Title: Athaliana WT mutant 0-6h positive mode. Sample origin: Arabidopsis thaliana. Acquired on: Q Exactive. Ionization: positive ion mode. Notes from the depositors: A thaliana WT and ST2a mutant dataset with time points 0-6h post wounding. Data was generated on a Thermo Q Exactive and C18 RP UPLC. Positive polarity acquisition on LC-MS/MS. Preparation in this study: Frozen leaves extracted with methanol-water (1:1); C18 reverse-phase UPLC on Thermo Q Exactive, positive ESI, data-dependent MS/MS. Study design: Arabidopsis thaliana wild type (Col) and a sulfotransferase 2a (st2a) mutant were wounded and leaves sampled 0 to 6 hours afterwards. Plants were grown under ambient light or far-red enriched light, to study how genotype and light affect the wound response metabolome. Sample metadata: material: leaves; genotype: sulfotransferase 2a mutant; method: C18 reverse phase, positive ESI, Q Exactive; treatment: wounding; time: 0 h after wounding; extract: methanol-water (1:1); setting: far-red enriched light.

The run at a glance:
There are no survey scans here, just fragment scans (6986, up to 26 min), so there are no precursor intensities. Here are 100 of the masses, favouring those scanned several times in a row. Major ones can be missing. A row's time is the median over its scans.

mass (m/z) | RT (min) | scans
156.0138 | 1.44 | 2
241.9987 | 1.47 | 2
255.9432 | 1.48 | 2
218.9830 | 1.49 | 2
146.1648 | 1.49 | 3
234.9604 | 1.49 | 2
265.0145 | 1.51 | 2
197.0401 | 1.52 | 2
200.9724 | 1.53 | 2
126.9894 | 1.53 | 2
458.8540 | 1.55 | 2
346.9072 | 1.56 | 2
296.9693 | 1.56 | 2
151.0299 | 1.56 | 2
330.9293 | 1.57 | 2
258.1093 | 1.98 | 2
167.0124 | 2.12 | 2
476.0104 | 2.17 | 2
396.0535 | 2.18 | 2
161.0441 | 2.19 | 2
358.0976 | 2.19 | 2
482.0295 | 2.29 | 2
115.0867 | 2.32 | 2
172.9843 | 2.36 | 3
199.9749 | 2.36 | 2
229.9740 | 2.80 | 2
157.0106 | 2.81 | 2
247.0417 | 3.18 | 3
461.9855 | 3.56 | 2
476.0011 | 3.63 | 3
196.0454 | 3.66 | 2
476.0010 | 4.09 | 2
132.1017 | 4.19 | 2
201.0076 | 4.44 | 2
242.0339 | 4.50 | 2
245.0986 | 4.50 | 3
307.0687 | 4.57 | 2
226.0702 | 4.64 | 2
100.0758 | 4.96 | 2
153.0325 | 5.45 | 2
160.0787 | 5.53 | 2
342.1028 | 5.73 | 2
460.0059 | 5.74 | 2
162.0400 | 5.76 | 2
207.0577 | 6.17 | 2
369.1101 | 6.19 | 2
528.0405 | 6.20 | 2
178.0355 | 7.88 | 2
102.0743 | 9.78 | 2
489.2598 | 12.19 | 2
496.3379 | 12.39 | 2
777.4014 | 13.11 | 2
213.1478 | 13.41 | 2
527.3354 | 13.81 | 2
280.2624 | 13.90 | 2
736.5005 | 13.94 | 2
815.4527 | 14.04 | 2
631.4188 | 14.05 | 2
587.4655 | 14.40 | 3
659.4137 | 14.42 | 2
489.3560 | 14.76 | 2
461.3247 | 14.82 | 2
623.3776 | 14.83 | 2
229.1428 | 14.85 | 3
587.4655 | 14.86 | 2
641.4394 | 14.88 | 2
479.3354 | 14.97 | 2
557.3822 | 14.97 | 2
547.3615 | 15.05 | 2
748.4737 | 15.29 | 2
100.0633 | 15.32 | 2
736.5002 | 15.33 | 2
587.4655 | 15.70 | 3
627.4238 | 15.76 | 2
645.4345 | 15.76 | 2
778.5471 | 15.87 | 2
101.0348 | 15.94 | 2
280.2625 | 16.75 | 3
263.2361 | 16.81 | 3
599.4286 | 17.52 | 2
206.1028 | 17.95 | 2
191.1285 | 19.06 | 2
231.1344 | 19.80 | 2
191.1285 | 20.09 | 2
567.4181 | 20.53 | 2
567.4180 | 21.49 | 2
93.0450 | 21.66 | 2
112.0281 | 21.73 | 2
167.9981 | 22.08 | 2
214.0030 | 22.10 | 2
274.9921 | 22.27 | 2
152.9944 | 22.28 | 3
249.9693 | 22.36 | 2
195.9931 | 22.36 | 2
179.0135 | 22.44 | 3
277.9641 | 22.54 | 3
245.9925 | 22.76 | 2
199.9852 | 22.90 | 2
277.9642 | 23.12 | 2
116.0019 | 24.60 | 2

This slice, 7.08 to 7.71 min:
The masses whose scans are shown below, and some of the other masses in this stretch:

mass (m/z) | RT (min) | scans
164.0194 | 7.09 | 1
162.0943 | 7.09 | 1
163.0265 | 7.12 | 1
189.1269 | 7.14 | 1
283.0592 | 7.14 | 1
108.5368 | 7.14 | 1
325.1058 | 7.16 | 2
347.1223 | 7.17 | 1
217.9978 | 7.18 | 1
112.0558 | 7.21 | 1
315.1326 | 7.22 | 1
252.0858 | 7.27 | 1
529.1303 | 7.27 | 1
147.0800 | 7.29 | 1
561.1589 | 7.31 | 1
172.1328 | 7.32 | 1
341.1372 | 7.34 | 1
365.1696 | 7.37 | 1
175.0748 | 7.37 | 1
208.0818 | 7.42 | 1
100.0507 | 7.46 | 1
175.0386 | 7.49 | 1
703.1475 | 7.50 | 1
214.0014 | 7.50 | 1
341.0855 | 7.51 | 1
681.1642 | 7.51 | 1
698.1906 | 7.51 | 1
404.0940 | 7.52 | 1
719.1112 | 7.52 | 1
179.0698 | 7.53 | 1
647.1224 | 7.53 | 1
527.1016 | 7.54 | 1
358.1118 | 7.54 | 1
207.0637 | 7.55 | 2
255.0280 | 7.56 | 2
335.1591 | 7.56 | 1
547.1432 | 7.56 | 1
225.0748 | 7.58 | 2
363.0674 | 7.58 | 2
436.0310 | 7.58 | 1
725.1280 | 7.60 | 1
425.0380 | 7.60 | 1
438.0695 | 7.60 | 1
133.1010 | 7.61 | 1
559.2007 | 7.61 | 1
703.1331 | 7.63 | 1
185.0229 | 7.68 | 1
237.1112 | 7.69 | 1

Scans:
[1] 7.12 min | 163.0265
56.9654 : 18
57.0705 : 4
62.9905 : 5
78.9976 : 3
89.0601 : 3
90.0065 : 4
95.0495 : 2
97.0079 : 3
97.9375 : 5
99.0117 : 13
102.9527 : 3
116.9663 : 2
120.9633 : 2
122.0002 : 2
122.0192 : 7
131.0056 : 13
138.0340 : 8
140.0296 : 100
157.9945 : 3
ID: Tentative composition C6H8KN2O+. This ion alone may not settle the call. Some main peaks are unassigned, so the spectrum may be mixed.

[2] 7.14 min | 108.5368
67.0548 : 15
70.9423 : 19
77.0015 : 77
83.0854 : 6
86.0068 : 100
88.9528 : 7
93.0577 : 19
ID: No confident match or formula.

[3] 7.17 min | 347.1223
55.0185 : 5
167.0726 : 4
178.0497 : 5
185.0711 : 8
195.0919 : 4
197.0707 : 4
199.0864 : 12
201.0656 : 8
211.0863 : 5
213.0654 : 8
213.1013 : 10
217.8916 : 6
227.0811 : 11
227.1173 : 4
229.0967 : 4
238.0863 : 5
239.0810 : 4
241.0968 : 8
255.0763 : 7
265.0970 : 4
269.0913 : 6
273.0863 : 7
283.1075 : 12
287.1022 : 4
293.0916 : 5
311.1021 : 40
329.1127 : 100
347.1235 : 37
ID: C17H19N2O6+; most likely C17H18N2O6 as [M+H]+. No structure assigned. (p = 0.89).
Peak assignments:
55.0185 C3H3O+
178.0497 C9H8NO3+ (C8H11NO3 lost)
185.0711 C11H9N2O+ (C6H10O5 lost)
197.0707 C12H9N2O+ (C5H10O5 lost)
199.0864 C12H11N2O+ (C5H8O5 lost)
201.0656 C11H9N2O2+ (C6H10O4 lost)
211.0863 C13H11N2O+ (C4H8O5 lost)
227.0811 C13H11N2O2+ (C4H8O4 lost)
238.0863 C15H12NO2+ (C2H7NO4 lost)
241.0968 C14H13N2O2+ (C3H6O4 lost)
255.0763 C14H11N2O3+ (C3H8O3 lost)
265.0970 C16H13N2O2+
283.1075 C16H15N2O3+ (CH2O2 + H2O lost)
293.0916 C17H13N2O3+ (3 H2O lost)
329.1127 C17H17N2O5+ (H2O lost)
347.1235 precursor

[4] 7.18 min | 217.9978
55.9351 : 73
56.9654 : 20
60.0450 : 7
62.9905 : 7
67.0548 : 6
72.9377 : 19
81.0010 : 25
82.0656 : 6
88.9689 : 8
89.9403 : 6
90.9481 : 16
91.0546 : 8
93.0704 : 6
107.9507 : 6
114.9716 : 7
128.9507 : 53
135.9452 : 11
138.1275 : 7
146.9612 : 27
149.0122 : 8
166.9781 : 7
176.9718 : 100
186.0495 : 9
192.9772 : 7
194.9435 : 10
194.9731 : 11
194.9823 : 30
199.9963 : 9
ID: Reads as inorganic or metal-containing ion. (p = 0.80)

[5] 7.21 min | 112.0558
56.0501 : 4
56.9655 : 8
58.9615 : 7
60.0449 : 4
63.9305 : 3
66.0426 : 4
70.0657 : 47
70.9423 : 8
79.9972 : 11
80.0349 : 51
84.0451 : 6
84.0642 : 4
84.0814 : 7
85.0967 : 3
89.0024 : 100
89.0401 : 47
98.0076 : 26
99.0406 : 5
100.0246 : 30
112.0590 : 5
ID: No confident match or formula.

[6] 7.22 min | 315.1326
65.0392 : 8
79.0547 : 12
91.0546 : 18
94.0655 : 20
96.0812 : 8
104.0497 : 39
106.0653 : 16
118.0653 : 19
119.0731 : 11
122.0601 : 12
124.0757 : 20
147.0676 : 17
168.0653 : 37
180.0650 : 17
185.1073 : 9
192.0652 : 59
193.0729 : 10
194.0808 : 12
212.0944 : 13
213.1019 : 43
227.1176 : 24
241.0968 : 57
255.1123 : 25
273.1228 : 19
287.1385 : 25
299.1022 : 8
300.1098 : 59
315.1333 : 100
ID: Mass differences fit CO to 287.1385, C2H2O to 273.1228, C2H4O2 to 255.1123. Low-mass fragments fit 118.0653 C8H8N+, 106.0653 C7H8N+, 104.0497 C7H6N+, 96.0812 C6H10N+, 94.0655 C6H8N+, 91.0546 C7H7+, 79.0547 C6H7+, 65.0392 C5H5+. Often a marker: 91.0546 (benzyl or tropylium); isomers are possible.

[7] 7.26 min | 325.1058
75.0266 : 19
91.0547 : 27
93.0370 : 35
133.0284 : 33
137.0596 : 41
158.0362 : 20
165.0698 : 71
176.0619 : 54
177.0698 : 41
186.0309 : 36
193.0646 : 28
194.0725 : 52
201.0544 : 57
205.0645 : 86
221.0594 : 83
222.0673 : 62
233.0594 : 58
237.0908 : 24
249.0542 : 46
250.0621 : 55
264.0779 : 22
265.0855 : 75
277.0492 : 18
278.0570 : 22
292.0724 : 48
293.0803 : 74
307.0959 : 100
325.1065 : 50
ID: Ion formula C19H17O5+; adduct and structure open. (p = 1.00).
Peak assignments:
91.0547 C7H7+
133.0284 C8H5O2+ (C11H12O3 lost)
137.0596 C8H9O2+ (C11H8O3 lost)
158.0362 C10H6O2+•
165.0698 C13H9+ (C6H8O5 lost)
176.0619 C14H8+•
177.0698 C14H9+ (C5H8O5 lost)
186.0309 C11H6O3+•
193.0646 C14H9O+ (C5H8O4 lost)
194.0725 C14H10O+•
201.0544 C12H9O3+ (C7H8O2 lost)
205.0645 C15H9O+ (C4H8O4 lost)
221.0594 C15H9O2+ (C4H8O3 lost)
222.0673 C15H10O2+•
233.0594 C16H9O2+ (C3H8O3 lost)
237.0908 C16H13O2+ (C3H4O3 lost)
249.0542 C16H9O3+ (C3H8O2 lost)
250.0621 C16H10O3+•
264.0779 C17H12O3+•
265.0855 C17H13O3+ (C2H4O2 lost)
277.0492 C17H9O4+
278.0570 C17H10O4+•
325.1065 precursor

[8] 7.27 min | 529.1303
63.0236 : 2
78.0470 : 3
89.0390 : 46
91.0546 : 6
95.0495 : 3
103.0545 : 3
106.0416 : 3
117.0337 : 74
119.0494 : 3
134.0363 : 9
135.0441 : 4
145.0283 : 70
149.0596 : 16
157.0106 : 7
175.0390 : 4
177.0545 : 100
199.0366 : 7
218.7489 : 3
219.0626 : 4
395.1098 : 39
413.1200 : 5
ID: [M+Na]+ of C24H26O12; a weak lead is Feruloylmalate(4-O-8)Coniferyl alcohol-2, COc1cc(C(O)C(CO)Oc2ccc(C=CC(=O)OC(CC(=O)O)C(=O)O)cc2OC)ccc1O or something close to it. (p = 0.54). Class: Cinnamic acids and derivatives.
Peak assignments:
89.0390 C7H5+
91.0546 C7H7+
117.0337 C8H5O+
135.0441 C8H7O2+
145.0283 C9H5O2+
149.0596 C9H9O2+
157.0106 C4H6NaO5+
177.0545 C10H9O3+
199.0366 C10H8NaO3+
395.1098 C20H20NaO7+ (C4H6O5 lost)
413.1200 C20H22NaO8+ (C4H4O4 lost)

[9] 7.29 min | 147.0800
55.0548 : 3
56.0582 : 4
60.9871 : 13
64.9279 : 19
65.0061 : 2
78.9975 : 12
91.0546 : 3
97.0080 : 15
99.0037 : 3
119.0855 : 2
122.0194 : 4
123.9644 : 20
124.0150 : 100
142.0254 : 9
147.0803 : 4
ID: Ion formula C10H11O+; adduct and structure open. This ion alone may not settle the call. Some main peaks are unassigned, so the spectrum may be mixed.

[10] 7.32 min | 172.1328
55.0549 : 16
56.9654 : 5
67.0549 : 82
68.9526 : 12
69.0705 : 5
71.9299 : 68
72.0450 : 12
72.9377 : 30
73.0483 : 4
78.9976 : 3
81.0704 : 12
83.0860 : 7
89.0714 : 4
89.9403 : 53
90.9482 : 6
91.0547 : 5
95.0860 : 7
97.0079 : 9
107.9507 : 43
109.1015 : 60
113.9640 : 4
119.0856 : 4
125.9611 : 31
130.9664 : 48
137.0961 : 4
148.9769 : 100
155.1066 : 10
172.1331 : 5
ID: Ion formula C9H18NO2+; adduct and structure open. Some main peaks are unassigned, so the spectrum may be mixed.

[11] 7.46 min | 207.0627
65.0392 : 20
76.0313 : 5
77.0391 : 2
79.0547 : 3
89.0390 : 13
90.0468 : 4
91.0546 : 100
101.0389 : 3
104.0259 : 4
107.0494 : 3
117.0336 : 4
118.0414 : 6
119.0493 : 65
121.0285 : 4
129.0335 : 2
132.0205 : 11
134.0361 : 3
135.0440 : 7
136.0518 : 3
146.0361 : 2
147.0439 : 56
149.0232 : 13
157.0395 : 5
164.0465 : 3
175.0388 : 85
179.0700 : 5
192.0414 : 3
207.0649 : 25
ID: Low-mass fragments fit 91.0546 C7H7+, 65.0392 C5H5+. Often a marker: 91.0546 (benzyl or tropylium); isomers are possible.

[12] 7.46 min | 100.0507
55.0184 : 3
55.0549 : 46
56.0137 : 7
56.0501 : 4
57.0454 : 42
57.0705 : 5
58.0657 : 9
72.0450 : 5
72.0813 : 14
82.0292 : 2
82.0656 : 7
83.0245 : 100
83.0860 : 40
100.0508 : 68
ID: Tentative composition C3H6N3O+. (p = 0.80).
Peak assignments:
56.0137 C2H2NO+ (CH4N2 lost)
57.0454 C2H5N2+ (HNCO lost)
83.0245 C3H3N2O+ (NH3 lost)
100.0508 precursor

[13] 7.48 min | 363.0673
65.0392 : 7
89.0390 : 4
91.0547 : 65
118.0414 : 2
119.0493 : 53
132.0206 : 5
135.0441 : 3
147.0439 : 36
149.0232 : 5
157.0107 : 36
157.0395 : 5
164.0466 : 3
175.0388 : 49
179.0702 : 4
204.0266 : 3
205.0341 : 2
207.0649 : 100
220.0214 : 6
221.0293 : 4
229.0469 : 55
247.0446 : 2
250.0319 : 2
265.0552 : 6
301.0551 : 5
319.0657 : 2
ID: Likely Sinapoyl malate, COc1cc(C=CC(=O)OC(CC(=O)O)C(=O)O)cc(OC)c1O (C15H16O9, [M+Na]+). (p = 0.71). Class: Cinnamic acids and derivatives.
Peak assignments:
65.0392 C5H5+
89.0390 C7H5+
91.0547 C7H7+ benzyl/tropylium
119.0493 C8H7O+
147.0439 C9H7O2+ coumaroyl acylium
149.0232 C8H5O3+
157.0107 C4H6NaO5+
175.0388 C10H7O3+ (C5H9NaO6 lost)
179.0702 C10H11O3+ (*C=Cc1cc(OC)c(O)c(OC)c1)
207.0649 C11H11O4+ (*C(=O)C=Cc1cc(OC)c(O)c(OC)c1)
221.0293 C7H9O8+ (C8H7NaO lost)
229.0469 C11H10NaO4+ (C4H6O5 lost)
265.0552 C9H13O9+ (C6H3Na lost)
Possible structures for C15H16O9 [M+Na]+ (probability):
Sinapoyl malate, COc1cc(C=CC(=O)OC(CC(=O)O)C(=O)O)cc(OC)c1O: 71%
something else: 29%

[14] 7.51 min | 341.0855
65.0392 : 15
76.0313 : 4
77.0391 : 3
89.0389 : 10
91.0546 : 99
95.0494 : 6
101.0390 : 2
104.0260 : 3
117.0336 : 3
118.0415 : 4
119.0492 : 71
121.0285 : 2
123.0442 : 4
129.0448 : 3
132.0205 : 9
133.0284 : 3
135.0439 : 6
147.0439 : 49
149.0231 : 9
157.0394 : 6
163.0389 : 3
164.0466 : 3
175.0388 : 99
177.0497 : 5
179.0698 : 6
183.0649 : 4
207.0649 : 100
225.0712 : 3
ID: Appears at about the same time as scan 13, and the two masses fit one molecule, C15H16O9, as [M+Na]+ there and [M+H]+ here. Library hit: Sinapoyl malate; C15H16O9; [M+H]+; COc1cc(C=CC(=O)OC(CC(=O)O)C(=O)O)cc(OC)c1O.
Peak assignments:
65.0392 C5H5+
89.0389 C7H5+
91.0546 C7H7+ benzyl/tropylium
101.0390 C8H5+
117.0336 C8H5O+
119.0492 C8H7O+
135.0439 C8H7O2+
147.0439 C9H7O2+ coumaroyl acylium
149.0231 C8H5O3+ (C7H12O6 lost)
175.0388 C10H7O3+ (C5H10O6 lost)
179.0698 C10H11O3+ (*C=Cc1cc(OC)c(O)c(OC)c1)
207.0649 C11H11O4+ (*C(=O)C=Cc1cc(OC)c(O)c(OC)c1)

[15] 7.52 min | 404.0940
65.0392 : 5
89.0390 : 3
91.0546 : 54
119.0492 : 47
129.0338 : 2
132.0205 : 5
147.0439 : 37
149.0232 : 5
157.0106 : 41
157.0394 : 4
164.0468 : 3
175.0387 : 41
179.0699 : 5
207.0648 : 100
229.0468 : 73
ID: Tentative composition C17H19NNaO9+. (p = 0.70).
Peak assignments:
65.0392 C5H5+
91.0546 C7H7+
119.0492 C8H7O+
147.0439 C9H7O2+
149.0232 C8H5O3+
157.0106 C4H6NaO5+
175.0387 C10H7O3+
179.0699 C10H11O3+
207.0648 C11H11O4+ (C6H8NNaO5 lost)
229.0468 C11H10NaO4+ (C6H9NO5 lost)

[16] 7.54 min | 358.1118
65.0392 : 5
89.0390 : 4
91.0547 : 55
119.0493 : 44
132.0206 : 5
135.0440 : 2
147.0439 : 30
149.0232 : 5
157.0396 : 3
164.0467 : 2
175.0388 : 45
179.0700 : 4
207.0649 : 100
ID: Elutes with scan 13, and the two masses fit one molecule, C15H16O9, as [M+Na]+ there and [M+NH4]+ here. Likely Sinapoyl malate, COc1cc(C=CC(=O)OC(CC(=O)O)C(=O)O)cc(OC)c1O or a close isomer (C15H16O9, [M+NH4]+). (p = 0.89).
Peak assignments:
65.0392 C5H5+
91.0547 C7H7+
119.0493 C8H7O+
147.0439 C9H7O2+
149.0232 C8H5O3+
175.0388 C10H7O3+ (C5H13NO6 lost)
179.0700 C10H11O3+ (C5H9NO6 lost)
207.0649 C11H11O4+ (C4H9NO5 lost)
Possible structures (probability):
Sinapoyl malate, COc1cc(C=CC(=O)OC(CC(=O)O)C(=O)O)cc(OC)c1O as [M+NH4]+: 36%
COc1cc(C=CC(=O)OCCOCCO[N+](=O)[O-])cc(OC)c1O as [M+H]+ (in silico): 4%
something else: 60%

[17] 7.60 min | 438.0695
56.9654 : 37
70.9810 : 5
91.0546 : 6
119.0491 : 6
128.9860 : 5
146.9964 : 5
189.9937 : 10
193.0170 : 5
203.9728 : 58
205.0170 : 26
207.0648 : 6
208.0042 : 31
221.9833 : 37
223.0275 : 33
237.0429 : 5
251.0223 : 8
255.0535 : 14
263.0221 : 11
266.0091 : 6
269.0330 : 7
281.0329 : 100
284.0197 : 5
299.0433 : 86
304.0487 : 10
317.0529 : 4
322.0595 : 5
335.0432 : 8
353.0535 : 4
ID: Reads as metal adduct ion. (p = 0.59)

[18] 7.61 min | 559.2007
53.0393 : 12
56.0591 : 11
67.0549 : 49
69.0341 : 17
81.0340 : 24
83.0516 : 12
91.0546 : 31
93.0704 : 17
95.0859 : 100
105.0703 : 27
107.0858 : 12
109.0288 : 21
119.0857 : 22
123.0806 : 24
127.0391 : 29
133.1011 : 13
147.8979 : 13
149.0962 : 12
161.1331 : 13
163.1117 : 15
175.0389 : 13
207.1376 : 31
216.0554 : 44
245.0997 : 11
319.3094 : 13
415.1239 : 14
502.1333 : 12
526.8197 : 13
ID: Tentative composition C25H35O14+. (p = 0.59).
Peak assignments:
53.0393 C4H5+
67.0549 C5H7+
69.0341 C4H5O+
81.0340 C5H5O+
91.0546 C7H7+
93.0704 C7H9+
95.0859 C7H11+
105.0703 C8H9+
107.0858 C8H11+
109.0288 C6H5O2+
119.0857 C9H11+
123.0806 C8H11O+
127.0391 C6H7O3+
133.1011 C10H13+
149.0962 C10H13O+
161.1331 C12H17+
163.1117 C11H15O+
175.0389 C10H7O3+
207.1376 C13H19O2+
415.1239 C18H23O11+ (C7H12O3 lost)
502.1333 C21H26O14+•

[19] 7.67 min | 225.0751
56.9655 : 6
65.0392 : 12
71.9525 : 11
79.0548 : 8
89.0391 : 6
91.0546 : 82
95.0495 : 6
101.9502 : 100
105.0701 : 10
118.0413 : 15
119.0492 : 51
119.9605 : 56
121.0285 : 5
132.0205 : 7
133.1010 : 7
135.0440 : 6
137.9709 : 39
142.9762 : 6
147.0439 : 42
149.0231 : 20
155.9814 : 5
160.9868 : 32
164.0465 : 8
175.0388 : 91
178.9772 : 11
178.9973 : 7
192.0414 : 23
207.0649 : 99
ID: Likely Sinapic acid, COc1cc(C=CC(=O)O)cc(OC)c1O (C11H12O5, [M+H]+). (p = 0.77). Class: Cinnamic acids and derivatives.
Peak assignments:
65.0392 C5H5+ (C6H8O5 lost)
79.0548 C6H7+ (C5H6O5 lost)
89.0391 C7H5+ (C4H8O5 lost)
91.0546 C7H7+ benzyl/tropylium
95.0495 C6H7O+ (C5H6O4 lost)
105.0701 C8H9+ (C3H4O5 lost)
118.0413 C8H6O+•
119.0492 C8H7O+ (C3H6O4 lost)
121.0285 C7H5O2+ (C4H8O3 lost)
135.0440 C8H7O2+ (C3H6O3 lost)
147.0439 C9H7O2+ coumaroyl acylium
149.0231 C8H5O3+ (C3H8O2 lost)
175.0388 C10H7O3+
192.0414 C10H8O4+•
207.0649 C11H11O4+ (H2O lost)
Possible structures for C11H12O5 [M+H]+ (probability):
Sinapic acid, COc1cc(C=CC(=O)O)cc(OC)c1O: 77%
3-(4-hydroxy-2,5-dimethoxyphenyl)prop-2-enoic acid, COc1cc(C=CC(=O)O)c(OC)cc1O: 3%
something else: 20%

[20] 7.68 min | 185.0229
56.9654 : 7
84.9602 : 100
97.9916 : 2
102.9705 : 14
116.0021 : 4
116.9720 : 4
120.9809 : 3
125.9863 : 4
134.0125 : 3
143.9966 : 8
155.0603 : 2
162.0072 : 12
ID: Reads as calcium adduct ion (CaC5H9N2O3+). (p = 0.93)

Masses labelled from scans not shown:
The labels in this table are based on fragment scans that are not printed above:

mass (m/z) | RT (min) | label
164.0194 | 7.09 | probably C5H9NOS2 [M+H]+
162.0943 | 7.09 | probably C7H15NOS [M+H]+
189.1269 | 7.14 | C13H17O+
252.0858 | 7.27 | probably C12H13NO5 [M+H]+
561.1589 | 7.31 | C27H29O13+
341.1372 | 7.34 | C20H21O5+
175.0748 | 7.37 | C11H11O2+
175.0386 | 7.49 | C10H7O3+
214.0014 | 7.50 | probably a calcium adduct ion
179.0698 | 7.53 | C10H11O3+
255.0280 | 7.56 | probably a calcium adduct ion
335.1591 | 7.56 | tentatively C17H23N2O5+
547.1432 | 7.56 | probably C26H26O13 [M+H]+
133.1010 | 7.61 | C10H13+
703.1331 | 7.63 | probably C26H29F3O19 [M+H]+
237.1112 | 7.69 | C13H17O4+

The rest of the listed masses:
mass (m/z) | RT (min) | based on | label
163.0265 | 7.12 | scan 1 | tentatively C6H8KN2O+ (the spectrum may be mixed)
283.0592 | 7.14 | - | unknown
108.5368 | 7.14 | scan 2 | unknown
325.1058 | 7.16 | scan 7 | C19H17O5+
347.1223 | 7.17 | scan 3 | probably C17H18N2O6 [M+H]+
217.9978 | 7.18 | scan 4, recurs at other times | probably an inorganic or metal-containing ion (perhaps background, or a peak's tail)
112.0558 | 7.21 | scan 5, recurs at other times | unknown (perhaps background, or a peak's tail)
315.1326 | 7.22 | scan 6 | unknown
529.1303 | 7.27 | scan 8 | tentatively Feruloylmalate(4-O-8)Coniferyl alcohol-2 or an isomer, C24H26O12 [M+Na]+
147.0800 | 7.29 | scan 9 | probably C10H11O+ (the spectrum may be mixed)
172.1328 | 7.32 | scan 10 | probably C9H18NO2+ (the spectrum may be mixed)
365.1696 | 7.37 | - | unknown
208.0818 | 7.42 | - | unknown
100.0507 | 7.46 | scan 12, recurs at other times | tentatively C3H6N3O+ (perhaps background, or a peak's tail)
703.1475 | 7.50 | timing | probably [2M+Na]+ of the molecule that gives 341.0855 (putatively Sinapoyl malate)
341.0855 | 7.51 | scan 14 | putatively Sinapoyl malate, C15H16O9 [M+H]+
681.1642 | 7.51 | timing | probably [2M+H]+ of the molecule that gives 341.0855 (putatively Sinapoyl malate)
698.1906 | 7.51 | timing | probably [2M+NH4]+ of the molecule that gives 341.0855 (putatively Sinapoyl malate)
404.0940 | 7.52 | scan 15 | tentatively C17H19NNaO9+
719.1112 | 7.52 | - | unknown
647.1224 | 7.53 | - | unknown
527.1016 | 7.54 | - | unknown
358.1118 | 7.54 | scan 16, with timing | probably [M+NH4]+ of the molecule that gives 341.0855 (putatively Sinapoyl malate)
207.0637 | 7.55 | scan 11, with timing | probably [M+H-H2O]+ of the molecule that gives 225.0748 (likely Sinapic acid)
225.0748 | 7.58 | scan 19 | likely Sinapic acid, C11H12O5 [M+H]+
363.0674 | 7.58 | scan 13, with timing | probably [M+Na]+ of the molecule that gives 341.0855 (putatively Sinapoyl malate)
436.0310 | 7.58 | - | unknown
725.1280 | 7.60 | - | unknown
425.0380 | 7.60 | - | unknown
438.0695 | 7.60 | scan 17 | probably a metal adduct ion
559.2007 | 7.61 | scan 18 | tentatively C25H35O14+
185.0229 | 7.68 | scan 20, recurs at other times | probably a calcium adduct ion (perhaps background, or a peak's tail)

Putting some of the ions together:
- At 7.51 min, 6 masses probably come from one molecule, putatively Sinapoyl malate (C15H16O9): 341.0855 [M+H]+, 363.0674 [M+Na]+, 358.1118 [M+NH4]+, 681.1642 [2M+H]+, 703.1475 [2M+Na]+ and 698.1906 [2M+NH4]+.
- At 7.58 min, 2 masses probably come from one molecule, likely Sinapic acid (C11H12O5): 225.0748 [M+H]+ and 207.0637 [M+H-H2O]+.